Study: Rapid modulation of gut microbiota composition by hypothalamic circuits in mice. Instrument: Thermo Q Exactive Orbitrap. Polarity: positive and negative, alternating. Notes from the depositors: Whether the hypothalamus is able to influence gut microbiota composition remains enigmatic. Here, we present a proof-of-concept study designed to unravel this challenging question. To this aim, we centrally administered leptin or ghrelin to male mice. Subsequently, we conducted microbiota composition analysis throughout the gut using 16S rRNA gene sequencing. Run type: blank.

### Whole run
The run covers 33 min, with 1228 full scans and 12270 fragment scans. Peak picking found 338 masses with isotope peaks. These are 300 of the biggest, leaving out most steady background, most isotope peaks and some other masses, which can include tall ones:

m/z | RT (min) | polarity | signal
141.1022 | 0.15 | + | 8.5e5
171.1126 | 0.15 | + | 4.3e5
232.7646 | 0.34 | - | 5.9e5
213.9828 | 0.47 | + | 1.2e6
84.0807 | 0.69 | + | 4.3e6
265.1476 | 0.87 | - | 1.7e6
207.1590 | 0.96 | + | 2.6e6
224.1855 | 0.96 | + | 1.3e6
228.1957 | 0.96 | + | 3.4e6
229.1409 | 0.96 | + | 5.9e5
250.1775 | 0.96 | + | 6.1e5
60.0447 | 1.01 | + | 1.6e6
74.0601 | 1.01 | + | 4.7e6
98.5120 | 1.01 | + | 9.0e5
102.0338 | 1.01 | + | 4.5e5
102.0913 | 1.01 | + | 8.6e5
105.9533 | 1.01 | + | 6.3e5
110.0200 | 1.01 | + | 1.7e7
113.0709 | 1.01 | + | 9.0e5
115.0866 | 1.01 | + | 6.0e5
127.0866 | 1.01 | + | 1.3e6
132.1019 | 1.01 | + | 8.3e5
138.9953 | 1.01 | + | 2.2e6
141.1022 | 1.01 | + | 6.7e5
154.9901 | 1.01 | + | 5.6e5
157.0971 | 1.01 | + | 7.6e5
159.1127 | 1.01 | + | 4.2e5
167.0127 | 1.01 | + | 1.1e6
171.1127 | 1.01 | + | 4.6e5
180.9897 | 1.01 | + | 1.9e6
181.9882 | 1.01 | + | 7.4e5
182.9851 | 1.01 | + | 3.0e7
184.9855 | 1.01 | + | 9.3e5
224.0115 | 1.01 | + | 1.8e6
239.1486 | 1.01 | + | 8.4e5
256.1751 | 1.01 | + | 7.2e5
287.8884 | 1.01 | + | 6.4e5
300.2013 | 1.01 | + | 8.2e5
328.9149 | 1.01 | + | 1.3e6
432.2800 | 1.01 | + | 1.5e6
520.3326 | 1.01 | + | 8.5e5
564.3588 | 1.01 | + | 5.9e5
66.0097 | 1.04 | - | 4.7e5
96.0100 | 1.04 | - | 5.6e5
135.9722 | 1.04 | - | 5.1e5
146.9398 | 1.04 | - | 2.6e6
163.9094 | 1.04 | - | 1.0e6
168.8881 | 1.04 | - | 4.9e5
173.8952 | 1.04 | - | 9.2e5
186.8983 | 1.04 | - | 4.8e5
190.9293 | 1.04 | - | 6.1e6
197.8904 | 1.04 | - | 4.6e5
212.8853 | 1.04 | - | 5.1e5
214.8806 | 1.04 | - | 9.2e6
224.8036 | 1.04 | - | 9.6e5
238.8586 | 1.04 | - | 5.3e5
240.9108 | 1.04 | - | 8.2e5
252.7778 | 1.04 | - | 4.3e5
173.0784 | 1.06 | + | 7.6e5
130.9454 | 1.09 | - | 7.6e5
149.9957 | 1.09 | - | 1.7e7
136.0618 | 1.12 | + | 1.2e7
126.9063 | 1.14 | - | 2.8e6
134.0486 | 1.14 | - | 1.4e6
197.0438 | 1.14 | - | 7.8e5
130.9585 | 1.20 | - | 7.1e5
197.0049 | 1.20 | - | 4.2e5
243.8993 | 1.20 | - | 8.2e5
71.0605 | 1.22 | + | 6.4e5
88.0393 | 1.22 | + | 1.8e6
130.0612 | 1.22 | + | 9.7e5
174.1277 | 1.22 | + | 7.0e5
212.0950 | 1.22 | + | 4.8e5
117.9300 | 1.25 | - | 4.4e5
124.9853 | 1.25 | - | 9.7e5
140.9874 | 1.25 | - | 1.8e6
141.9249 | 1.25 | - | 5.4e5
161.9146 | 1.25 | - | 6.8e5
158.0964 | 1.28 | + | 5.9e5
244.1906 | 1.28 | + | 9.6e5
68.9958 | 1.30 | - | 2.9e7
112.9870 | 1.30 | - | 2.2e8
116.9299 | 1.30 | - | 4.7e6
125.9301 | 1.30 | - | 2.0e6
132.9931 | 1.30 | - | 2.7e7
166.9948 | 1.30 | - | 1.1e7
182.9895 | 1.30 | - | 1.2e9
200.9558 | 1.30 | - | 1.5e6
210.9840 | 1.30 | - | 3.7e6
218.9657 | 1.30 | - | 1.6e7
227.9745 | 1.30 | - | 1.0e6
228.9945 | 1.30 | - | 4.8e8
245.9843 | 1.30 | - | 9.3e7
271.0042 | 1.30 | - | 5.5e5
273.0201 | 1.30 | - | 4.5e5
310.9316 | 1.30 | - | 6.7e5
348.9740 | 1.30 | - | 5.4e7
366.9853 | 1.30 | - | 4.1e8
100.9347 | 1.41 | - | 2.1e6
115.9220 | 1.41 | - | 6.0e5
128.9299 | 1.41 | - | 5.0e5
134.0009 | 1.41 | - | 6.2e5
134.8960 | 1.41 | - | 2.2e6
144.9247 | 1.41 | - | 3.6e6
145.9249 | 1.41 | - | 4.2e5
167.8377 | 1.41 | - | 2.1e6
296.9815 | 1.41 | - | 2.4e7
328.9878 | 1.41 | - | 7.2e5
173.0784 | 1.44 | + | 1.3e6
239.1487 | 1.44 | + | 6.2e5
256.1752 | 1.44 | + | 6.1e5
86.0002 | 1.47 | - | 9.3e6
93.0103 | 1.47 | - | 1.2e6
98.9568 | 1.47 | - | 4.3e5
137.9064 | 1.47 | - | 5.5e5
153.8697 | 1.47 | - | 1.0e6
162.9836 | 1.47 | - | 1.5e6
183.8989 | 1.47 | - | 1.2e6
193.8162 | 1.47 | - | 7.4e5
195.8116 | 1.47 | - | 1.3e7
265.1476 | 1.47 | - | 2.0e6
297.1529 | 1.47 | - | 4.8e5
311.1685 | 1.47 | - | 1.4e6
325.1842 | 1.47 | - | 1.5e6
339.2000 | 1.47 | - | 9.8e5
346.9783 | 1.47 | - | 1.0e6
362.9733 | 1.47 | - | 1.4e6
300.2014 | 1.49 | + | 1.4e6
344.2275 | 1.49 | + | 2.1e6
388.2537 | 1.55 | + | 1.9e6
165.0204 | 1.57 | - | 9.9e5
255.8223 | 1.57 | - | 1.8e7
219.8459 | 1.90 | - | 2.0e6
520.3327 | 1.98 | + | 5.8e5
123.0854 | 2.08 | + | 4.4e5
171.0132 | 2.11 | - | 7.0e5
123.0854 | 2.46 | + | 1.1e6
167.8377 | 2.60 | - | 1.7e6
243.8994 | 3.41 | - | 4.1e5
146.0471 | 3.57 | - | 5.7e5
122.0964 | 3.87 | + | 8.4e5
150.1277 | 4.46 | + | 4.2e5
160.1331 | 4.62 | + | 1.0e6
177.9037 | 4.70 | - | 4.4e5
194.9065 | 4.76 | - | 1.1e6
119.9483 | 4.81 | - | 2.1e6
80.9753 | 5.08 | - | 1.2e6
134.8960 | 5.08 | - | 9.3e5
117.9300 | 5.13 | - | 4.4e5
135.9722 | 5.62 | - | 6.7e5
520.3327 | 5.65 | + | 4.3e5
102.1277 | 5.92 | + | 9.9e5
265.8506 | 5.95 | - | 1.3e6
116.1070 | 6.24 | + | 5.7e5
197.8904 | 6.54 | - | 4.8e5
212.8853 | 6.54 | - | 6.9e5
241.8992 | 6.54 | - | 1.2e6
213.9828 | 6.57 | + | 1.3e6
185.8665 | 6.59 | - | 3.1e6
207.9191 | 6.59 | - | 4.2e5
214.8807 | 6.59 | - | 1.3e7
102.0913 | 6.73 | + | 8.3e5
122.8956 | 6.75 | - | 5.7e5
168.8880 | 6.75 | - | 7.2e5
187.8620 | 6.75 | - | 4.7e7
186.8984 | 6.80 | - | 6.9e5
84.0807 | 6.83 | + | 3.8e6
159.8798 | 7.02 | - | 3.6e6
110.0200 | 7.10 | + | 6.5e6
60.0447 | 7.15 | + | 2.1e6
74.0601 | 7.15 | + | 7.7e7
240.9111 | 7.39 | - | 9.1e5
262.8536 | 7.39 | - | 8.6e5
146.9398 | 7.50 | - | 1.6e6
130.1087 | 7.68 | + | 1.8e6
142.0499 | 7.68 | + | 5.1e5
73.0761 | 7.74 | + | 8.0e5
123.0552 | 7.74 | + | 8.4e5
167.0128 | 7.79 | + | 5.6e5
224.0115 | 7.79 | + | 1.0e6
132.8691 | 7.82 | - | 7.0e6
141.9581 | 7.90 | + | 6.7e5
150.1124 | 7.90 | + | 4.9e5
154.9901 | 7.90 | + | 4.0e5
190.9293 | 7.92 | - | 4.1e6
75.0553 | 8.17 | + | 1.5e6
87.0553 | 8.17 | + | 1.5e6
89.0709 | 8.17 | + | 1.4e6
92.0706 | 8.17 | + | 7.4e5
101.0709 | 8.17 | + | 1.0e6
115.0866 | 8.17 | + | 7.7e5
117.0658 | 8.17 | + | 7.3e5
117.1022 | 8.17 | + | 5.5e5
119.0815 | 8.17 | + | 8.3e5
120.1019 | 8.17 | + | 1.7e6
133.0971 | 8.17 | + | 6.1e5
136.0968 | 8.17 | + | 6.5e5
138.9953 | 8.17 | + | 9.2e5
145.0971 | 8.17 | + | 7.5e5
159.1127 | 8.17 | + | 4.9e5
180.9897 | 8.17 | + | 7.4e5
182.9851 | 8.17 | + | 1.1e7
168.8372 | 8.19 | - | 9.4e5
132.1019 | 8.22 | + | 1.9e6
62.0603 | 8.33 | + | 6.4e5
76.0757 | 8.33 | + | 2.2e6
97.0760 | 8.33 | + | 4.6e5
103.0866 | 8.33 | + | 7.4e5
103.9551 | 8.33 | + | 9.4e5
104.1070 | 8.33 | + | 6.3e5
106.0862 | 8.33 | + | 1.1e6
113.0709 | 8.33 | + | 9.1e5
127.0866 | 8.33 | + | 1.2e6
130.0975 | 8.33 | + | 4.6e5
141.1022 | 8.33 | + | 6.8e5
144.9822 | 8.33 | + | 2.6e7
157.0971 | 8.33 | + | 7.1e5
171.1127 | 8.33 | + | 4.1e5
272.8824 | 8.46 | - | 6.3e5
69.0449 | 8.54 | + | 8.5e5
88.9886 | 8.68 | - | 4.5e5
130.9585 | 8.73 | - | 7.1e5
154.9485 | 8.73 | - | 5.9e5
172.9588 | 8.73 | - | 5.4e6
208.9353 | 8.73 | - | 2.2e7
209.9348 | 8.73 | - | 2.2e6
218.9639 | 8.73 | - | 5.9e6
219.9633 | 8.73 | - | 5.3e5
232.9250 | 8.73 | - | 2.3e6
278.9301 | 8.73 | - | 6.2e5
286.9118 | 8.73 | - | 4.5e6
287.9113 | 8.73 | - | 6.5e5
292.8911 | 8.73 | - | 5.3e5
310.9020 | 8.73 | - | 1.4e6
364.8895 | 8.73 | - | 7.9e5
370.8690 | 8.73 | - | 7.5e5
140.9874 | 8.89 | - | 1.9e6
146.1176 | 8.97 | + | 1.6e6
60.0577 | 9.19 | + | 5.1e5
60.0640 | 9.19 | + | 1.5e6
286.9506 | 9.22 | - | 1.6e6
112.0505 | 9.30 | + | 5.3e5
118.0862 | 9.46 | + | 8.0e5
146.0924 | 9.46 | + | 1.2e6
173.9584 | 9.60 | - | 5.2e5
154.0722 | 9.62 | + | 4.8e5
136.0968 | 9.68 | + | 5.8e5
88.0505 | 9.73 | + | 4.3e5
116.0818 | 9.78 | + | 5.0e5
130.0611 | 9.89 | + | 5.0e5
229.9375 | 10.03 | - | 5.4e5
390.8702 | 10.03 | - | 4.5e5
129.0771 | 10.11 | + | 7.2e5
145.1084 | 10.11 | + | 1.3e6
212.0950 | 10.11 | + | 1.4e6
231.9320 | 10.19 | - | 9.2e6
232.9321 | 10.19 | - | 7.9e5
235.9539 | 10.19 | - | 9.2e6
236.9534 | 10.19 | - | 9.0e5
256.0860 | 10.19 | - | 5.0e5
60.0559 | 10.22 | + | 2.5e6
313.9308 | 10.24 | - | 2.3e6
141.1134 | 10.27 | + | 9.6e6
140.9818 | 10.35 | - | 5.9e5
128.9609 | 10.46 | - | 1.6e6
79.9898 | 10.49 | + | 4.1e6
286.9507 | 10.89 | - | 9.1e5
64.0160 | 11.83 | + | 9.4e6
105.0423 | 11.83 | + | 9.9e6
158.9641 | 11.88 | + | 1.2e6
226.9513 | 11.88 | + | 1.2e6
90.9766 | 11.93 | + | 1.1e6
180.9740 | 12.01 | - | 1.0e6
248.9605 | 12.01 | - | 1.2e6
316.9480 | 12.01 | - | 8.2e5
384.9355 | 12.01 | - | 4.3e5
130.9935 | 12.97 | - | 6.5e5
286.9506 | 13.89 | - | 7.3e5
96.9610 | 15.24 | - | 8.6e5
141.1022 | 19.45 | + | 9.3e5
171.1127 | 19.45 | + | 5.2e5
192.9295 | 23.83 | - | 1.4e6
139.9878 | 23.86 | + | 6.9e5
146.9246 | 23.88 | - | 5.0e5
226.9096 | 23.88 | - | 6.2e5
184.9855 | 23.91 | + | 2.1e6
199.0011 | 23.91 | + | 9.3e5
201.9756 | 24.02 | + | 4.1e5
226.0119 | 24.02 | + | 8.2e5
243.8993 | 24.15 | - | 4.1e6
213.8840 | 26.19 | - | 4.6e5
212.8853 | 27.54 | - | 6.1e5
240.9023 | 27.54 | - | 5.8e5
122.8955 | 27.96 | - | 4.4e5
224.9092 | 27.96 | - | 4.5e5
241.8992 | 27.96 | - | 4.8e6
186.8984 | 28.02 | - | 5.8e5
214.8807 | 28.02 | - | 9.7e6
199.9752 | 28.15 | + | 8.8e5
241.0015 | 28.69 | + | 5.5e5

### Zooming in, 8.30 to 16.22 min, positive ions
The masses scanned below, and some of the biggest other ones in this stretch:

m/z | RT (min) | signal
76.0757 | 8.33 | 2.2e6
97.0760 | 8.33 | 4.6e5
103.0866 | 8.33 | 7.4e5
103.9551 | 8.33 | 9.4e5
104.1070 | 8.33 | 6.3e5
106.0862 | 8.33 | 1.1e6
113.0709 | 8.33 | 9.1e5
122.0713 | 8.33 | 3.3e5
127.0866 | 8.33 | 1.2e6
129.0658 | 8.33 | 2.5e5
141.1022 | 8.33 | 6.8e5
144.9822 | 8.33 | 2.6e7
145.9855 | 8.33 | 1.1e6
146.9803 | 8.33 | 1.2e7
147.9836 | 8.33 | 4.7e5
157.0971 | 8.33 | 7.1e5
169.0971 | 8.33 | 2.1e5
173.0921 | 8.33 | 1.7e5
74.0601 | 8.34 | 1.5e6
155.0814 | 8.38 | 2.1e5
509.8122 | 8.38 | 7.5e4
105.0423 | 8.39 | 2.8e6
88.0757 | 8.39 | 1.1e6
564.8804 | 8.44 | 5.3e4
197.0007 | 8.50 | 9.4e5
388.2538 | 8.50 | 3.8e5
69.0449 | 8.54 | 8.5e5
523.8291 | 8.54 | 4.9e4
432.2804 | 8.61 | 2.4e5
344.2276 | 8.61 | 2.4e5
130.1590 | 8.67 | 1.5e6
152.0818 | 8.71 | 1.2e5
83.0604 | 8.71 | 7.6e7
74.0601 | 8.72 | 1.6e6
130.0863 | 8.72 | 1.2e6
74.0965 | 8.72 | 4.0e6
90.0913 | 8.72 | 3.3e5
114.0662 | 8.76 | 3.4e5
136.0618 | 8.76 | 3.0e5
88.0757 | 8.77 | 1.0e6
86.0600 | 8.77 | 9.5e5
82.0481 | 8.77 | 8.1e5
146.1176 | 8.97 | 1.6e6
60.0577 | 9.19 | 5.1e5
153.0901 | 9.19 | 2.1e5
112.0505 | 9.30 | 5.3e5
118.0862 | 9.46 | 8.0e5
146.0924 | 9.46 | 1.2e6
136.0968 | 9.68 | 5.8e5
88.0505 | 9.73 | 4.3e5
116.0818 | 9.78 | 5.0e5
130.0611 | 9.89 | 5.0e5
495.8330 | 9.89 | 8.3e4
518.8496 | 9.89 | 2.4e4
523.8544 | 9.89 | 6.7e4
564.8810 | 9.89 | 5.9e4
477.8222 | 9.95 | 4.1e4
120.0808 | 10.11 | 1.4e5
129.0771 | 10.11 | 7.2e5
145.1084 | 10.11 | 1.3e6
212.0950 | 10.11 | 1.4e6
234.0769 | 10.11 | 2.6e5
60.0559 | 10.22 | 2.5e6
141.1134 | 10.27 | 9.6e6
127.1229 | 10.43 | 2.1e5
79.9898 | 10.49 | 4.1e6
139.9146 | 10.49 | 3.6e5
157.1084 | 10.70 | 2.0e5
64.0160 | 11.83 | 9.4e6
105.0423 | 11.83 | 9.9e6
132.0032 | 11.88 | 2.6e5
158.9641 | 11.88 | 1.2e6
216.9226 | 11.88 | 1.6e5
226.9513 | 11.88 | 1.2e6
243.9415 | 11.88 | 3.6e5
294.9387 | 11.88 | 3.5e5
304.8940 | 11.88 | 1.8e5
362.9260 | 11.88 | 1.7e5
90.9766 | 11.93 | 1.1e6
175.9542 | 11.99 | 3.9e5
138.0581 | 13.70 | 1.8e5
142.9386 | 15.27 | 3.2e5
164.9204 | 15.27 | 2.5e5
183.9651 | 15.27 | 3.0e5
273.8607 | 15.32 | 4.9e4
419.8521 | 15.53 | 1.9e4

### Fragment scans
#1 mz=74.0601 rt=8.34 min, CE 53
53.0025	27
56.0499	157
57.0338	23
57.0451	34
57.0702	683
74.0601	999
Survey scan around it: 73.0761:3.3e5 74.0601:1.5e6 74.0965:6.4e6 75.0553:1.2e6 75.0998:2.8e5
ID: C3H8NO+; most likely C3H7NO as [M+H]+. No structure assigned. The spectrum may be mixed.

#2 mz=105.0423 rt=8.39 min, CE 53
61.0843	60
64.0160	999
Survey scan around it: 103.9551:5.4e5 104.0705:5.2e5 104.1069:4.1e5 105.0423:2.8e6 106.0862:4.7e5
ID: Ion formula C4H6N2Na+; adduct and structure open. Another ion of the same compound would help confirm this.

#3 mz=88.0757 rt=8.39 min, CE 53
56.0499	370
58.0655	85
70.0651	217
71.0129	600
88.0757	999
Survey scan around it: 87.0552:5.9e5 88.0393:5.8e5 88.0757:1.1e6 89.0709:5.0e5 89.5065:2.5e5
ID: C4H10NO+; most likely C4H9NO as [M+H]+. No structure assigned.
Ranked candidates for C4H9NO [M+H]+: 2-(1-Aziridinyl)ethanol, OCCN1CC1 (0.23) | Morpholine, C1COCCN1 (0.06) | butanal oxime, CCCC=NO (0.05) | N-butan-2-ylidenehydroxylamine, CCC(C)=NO (0.04) | 2-methylpropanal oxime, CC(C)C=NO (0.04) | something else (0.58)

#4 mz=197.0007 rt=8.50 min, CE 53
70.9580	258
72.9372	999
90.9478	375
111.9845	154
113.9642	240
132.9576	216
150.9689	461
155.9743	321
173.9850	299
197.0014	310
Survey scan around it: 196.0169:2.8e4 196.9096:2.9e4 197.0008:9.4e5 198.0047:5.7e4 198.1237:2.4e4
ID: Likely inorganic or metal-containing ion.

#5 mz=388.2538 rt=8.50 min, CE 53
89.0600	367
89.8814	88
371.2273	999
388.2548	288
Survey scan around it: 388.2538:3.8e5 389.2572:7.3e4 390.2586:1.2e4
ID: Fragment formulas: 371.2273 C16H35O9+, 89.0600 C4H9O2+. [M+NH4]+ of C16H34O9; best candidate, uncertain: Octaethylene glycol, OCCOCCOCCOCCOCCOCCOCCOCCO.
Ranked candidates for C16H34O9 [M+NH4]+: Octaethylene glycol, OCCOCCOCCOCCOCCOCCOCCOCCO (0.65) | something else (0.35)

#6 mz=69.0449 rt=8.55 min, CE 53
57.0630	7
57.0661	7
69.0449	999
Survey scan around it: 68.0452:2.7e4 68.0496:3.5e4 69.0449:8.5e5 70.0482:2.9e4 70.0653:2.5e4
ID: Best ion formula, uncertain: C3H5N2+. May be an in-source fragment.

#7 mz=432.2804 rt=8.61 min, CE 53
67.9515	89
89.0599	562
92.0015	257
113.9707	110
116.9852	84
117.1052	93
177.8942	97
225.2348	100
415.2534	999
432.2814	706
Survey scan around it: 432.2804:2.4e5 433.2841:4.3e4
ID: Losses from the precursor: NH3 to 415.2534.

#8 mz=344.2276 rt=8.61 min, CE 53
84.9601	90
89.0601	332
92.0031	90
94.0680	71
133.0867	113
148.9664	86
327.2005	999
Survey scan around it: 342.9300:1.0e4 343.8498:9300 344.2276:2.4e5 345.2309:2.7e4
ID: Ion formula C14H34NO8+; adduct and structure open.

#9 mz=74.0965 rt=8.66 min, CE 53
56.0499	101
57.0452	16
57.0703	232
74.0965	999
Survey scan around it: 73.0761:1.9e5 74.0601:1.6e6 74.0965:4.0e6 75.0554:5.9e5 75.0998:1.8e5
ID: Ion formula C4H12N+; adduct and structure open. Class: Organonitrogen compounds.

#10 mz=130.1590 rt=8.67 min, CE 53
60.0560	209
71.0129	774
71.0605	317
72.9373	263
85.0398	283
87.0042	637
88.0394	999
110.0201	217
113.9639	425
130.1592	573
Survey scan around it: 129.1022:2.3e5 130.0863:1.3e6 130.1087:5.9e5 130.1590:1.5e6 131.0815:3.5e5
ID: Ion formula C8H20N+; adduct and structure open. Some main peaks are unassigned, so the spectrum may be mixed. The spectrum may be mixed.

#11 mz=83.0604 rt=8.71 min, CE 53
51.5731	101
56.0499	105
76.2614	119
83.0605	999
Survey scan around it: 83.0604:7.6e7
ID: Ion formula C4H7N2+; adduct and structure open. This scan alone may not settle the call.

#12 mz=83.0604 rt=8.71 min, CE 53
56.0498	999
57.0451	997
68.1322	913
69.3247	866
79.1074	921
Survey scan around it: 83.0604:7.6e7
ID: Assigned ions: 57.0451 C2H5N2+, 56.0498 C3H6N+. C4H7N2+; most likely C4H6N2 as [M+H]+. No structure assigned. Some main peaks are unassigned, so the spectrum may be mixed.

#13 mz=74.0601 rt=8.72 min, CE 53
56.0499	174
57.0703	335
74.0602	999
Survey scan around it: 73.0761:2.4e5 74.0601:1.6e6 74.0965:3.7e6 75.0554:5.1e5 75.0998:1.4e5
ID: Ion formula C3H8NO+; adduct and structure open. This scan alone may not settle the call. The spectrum may be mixed.

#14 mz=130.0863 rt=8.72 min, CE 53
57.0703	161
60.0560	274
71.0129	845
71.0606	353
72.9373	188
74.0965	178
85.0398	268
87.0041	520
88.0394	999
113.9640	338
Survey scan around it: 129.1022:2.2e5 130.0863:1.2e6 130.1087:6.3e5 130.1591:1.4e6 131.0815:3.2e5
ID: C6H12NO2+; most likely C6H11NO2 as [M+H]+. No structure assigned. This scan alone may not settle the call. The spectrum may be mixed.
Ranked candidates for C6H11NO2 [M+H]+: 2-imino-4-methylpentanoic acid, CC(C)CC(=N)C(=O)O (0.06) | 3-oxo-N-propan-2-ylpropanamide, CC(C)NC(=O)CC=O (0.05) | 3-(propylamino)prop-2-enoic acid, CCCNC=CC(=O)O (0.04) | something else (0.85)

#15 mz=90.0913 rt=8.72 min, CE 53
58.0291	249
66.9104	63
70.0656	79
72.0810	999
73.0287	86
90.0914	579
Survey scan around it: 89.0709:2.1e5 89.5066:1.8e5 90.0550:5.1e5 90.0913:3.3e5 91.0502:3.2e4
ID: C4H12NO+; most likely C4H11NO as [M+H]+. No structure assigned. Class: Organonitrogen compounds.
Ranked candidates for C4H11NO [M+H]+: Dimethylethanolamine, CN(C)CCO (0.30) | 2-(ethylamino)ethanol, CCNCCO (0.05) | something else (0.65)

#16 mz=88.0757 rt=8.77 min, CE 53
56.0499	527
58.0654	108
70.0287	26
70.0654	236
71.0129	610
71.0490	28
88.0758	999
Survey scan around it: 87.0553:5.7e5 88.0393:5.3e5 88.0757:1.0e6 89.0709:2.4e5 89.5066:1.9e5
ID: C4H10NO+; most likely C4H9NO as [M+H]+. No structure assigned. This scan alone may not settle the call.
Ranked candidates for C4H9NO [M+H]+: 2-(1-Aziridinyl)ethanol, OCCN1CC1 (0.27) | Morpholine, C1COCCN1 (0.08) | N-butan-2-ylidenehydroxylamine, CCC(C)=NO (0.08) | butanal oxime, CCCC=NO (0.07) | something else (0.50)

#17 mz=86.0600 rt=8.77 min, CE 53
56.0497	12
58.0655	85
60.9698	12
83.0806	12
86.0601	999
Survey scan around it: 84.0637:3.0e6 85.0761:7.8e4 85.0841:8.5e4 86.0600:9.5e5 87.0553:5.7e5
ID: Fragment formulas: 58.0655 C3H8N+, 56.0497 C3H6N+. Ion formula C4H8NO+; adduct and structure open.
Ranked candidates for C4H7NO [M+H]+: 1,3-dimethylaziridin-2-one, CC1C(=O)N1C (0.09) | 3-ethylaziridin-2-one, CCC1NC1=O (0.07) | 3,3-dimethylaziridin-2-one, CC1(C)NC1=O (0.06) | something else (0.78)

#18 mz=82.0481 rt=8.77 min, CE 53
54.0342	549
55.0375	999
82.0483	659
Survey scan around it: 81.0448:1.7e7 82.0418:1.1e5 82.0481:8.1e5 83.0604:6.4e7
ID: Ion formula C4H5N2+; adduct and structure open. The selected precursor is its M+1 isotope peak.

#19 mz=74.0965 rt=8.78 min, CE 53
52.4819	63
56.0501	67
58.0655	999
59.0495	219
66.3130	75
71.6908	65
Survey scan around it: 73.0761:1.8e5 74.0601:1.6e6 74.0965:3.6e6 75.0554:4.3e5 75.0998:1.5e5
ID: C4H12N+; most likely C4H11N as [M+H]+. No structure assigned. Class: Organonitrogen compounds.
Ranked candidates for C4H11N [M+H]+: N-Butylamine, CCCCN (0.25) | Isobutylamine, CC(C)CN (0.15) | Sec-Butylamine, CCC(C)N (0.14) | N-methylpropylamine, CCCNC (0.13) | something else (0.33)

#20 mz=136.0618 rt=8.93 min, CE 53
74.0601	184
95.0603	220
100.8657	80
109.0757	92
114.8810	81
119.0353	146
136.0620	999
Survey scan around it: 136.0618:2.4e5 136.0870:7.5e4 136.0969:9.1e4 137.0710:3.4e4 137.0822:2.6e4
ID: Ion formula C5H6N5+; adduct and structure open. This scan alone may not settle the call.

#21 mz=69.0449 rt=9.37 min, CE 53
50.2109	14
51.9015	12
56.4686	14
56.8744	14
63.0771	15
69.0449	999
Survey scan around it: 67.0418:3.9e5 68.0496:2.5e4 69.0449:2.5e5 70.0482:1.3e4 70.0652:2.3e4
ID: Best ion formula, uncertain: C3H5N2+. May be an in-source fragment.

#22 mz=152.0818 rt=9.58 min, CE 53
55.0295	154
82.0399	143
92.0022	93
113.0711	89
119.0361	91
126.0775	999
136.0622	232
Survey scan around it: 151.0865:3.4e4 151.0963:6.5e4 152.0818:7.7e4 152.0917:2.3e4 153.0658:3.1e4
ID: Unknown. The spectrum may be mixed.

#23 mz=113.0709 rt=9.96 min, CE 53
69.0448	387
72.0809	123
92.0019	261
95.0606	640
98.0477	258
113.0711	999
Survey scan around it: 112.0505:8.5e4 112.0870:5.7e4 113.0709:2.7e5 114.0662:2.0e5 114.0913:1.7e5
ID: Ion formula C5H9N2O+; adduct and structure open.

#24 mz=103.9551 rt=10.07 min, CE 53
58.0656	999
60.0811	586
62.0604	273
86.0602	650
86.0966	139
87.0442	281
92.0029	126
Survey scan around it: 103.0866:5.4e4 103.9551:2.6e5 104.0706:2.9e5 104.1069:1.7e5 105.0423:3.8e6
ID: Unassigned. The spectrum may be mixed.

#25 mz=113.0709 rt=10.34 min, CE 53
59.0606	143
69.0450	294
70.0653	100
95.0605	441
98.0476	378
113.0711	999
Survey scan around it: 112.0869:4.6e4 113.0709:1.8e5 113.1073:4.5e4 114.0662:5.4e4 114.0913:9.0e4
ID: Peaks explained: 95.0605 C5H7N2+, 69.0450 C3H5N2+, 59.0606 C2H7N2+. Ion formula C5H9N2O+; adduct and structure open.

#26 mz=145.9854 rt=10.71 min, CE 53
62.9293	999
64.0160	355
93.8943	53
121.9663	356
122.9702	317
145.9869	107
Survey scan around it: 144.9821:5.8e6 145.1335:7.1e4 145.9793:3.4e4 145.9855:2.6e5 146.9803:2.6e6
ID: Likely inorganic or metal-containing ion.

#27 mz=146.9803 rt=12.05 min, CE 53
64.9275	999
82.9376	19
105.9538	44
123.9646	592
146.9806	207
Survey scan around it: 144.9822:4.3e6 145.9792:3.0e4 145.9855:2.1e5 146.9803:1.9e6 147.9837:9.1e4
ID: Likely inorganic or metal-containing ion.

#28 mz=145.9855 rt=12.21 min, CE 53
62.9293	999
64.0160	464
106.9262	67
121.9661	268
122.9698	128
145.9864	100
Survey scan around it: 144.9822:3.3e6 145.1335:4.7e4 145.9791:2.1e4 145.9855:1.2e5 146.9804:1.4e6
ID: Likely inorganic or metal-containing ion.

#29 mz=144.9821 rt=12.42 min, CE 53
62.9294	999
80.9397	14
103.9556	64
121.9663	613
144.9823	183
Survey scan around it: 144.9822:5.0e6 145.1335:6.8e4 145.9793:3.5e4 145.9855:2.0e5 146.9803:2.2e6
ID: Likely inorganic or metal-containing ion.

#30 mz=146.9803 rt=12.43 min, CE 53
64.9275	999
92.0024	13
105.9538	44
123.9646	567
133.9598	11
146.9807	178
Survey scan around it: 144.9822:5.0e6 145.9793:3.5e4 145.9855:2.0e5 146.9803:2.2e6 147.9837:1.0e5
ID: Likely inorganic or metal-containing ion.

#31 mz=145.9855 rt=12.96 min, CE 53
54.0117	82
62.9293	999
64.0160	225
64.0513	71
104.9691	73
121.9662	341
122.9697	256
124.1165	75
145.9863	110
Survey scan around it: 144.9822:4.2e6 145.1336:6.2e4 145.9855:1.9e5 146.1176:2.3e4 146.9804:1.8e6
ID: Likely inorganic or metal-containing ion.

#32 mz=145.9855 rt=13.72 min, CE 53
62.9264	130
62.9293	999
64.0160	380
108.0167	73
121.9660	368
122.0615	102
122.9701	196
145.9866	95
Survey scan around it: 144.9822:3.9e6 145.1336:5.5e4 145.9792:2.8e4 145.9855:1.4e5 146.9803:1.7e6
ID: Likely inorganic or metal-containing ion.

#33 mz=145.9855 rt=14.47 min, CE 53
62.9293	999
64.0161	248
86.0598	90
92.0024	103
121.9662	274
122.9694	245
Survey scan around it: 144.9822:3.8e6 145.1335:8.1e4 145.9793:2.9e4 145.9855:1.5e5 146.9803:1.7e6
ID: Likely inorganic or metal-containing ion.

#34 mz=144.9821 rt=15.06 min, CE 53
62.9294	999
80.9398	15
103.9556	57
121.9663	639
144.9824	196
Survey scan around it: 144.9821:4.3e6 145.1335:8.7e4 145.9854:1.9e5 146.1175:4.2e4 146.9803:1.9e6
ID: Likely inorganic or metal-containing ion.

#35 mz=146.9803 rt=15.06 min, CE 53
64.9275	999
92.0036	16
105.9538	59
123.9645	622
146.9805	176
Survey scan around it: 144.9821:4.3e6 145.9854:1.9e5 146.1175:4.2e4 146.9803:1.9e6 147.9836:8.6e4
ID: Likely inorganic or metal-containing ion.

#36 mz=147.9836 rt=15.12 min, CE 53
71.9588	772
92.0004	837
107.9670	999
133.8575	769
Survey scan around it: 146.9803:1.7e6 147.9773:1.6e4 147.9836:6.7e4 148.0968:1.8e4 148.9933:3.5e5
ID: Likely inorganic or metal-containing ion.

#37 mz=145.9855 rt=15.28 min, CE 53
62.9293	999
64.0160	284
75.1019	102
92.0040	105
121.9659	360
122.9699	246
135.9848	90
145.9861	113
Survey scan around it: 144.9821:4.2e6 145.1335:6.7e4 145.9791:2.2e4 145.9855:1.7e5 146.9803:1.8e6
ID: Likely inorganic or metal-containing ion.

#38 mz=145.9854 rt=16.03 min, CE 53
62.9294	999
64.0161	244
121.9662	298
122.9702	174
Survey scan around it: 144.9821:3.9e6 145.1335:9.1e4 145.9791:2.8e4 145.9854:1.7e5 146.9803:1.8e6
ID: Likely inorganic or metal-containing ion.

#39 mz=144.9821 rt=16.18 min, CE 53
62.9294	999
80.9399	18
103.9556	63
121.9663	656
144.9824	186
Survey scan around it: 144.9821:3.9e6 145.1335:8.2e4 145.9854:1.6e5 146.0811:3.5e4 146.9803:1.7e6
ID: Likely inorganic or metal-containing ion.

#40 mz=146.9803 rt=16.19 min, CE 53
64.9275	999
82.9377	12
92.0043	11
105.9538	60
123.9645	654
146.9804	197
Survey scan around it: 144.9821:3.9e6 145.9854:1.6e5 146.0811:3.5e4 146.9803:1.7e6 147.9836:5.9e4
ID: Likely inorganic or metal-containing ion.

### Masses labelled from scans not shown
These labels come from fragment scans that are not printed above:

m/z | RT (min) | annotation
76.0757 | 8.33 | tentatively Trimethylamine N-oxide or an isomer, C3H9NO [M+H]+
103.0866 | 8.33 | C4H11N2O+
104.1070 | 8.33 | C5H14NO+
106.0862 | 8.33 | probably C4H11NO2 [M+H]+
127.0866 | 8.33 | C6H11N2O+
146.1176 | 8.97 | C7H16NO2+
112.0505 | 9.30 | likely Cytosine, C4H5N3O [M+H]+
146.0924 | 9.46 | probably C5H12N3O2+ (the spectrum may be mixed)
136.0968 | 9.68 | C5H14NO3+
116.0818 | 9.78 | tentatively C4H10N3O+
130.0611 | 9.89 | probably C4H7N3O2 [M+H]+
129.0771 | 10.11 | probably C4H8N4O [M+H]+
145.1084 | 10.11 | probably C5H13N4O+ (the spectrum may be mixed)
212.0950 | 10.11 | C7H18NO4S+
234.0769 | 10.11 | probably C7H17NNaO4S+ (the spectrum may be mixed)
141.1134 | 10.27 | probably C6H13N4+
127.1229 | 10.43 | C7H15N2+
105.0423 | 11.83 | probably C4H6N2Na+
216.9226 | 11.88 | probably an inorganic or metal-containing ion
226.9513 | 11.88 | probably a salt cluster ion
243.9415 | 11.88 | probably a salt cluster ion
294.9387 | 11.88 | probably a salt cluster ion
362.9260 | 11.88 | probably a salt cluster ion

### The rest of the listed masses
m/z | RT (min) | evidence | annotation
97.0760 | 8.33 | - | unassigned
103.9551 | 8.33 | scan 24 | unassigned
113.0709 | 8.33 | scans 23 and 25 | C5H9N2O+
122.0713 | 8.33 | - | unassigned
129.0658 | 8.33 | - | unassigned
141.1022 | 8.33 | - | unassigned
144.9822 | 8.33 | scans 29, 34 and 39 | probably an inorganic or metal-containing ion
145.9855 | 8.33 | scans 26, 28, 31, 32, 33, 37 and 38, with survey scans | probably an isotope peak of 144.9822
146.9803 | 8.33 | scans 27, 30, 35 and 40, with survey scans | probably an isotope peak of 144.9822
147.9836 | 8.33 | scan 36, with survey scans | probably an isotope peak of 144.9822
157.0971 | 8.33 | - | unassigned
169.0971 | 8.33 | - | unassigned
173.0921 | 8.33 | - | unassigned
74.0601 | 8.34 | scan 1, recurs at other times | probably C3H7NO [M+H]+ (the spectrum may be mixed) (perhaps background, or a peak's tail)
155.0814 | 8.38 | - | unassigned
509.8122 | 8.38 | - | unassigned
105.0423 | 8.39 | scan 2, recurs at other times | probably C4H6N2Na+ (perhaps background, or a peak's tail)
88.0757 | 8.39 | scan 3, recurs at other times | probably C4H9NO [M+H]+ (perhaps background, or a peak's tail)
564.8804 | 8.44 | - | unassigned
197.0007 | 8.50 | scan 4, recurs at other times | probably an inorganic or metal-containing ion (perhaps background, or a peak's tail)
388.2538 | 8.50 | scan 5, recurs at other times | tentatively Octaethylene glycol, C16H34O9 [M+NH4]+, usually a lab contaminant (perhaps background, or a peak's tail)
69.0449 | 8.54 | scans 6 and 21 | tentatively C3H5N2+
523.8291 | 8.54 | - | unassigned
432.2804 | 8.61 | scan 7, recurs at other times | unassigned (perhaps background, or a peak's tail)
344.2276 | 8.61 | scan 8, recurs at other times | probably C14H34NO8+ (perhaps background, or a peak's tail)
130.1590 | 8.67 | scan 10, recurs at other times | probably C8H20N+ (the spectrum may be mixed) (perhaps background, or a peak's tail)
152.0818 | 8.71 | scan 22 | unassigned
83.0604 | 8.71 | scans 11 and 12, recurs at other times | probably C4H6N2 [M+H]+ (the spectrum may be mixed) (perhaps background, or a peak's tail)
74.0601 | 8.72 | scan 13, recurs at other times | probably C3H8NO+ (the spectrum may be mixed) (perhaps background, or a peak's tail)
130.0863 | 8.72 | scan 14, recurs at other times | probably C6H11NO2 [M+H]+ (the spectrum may be mixed) (perhaps background, or a peak's tail)
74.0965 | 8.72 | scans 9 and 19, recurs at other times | probably C4H11N [M+H]+ (perhaps background, or a peak's tail)
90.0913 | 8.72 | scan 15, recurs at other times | probably C4H11NO [M+H]+ (perhaps background, or a peak's tail)
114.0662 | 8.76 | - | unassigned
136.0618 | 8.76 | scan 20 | probably C5H6N5+
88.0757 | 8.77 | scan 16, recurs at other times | probably C4H9NO [M+H]+ (perhaps background, or a peak's tail)
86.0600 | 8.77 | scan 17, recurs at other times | C4H8NO+ (perhaps background, or a peak's tail)
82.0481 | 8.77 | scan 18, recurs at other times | perhaps an isotope peak of C4H5N2+ (perhaps background, or a peak's tail)
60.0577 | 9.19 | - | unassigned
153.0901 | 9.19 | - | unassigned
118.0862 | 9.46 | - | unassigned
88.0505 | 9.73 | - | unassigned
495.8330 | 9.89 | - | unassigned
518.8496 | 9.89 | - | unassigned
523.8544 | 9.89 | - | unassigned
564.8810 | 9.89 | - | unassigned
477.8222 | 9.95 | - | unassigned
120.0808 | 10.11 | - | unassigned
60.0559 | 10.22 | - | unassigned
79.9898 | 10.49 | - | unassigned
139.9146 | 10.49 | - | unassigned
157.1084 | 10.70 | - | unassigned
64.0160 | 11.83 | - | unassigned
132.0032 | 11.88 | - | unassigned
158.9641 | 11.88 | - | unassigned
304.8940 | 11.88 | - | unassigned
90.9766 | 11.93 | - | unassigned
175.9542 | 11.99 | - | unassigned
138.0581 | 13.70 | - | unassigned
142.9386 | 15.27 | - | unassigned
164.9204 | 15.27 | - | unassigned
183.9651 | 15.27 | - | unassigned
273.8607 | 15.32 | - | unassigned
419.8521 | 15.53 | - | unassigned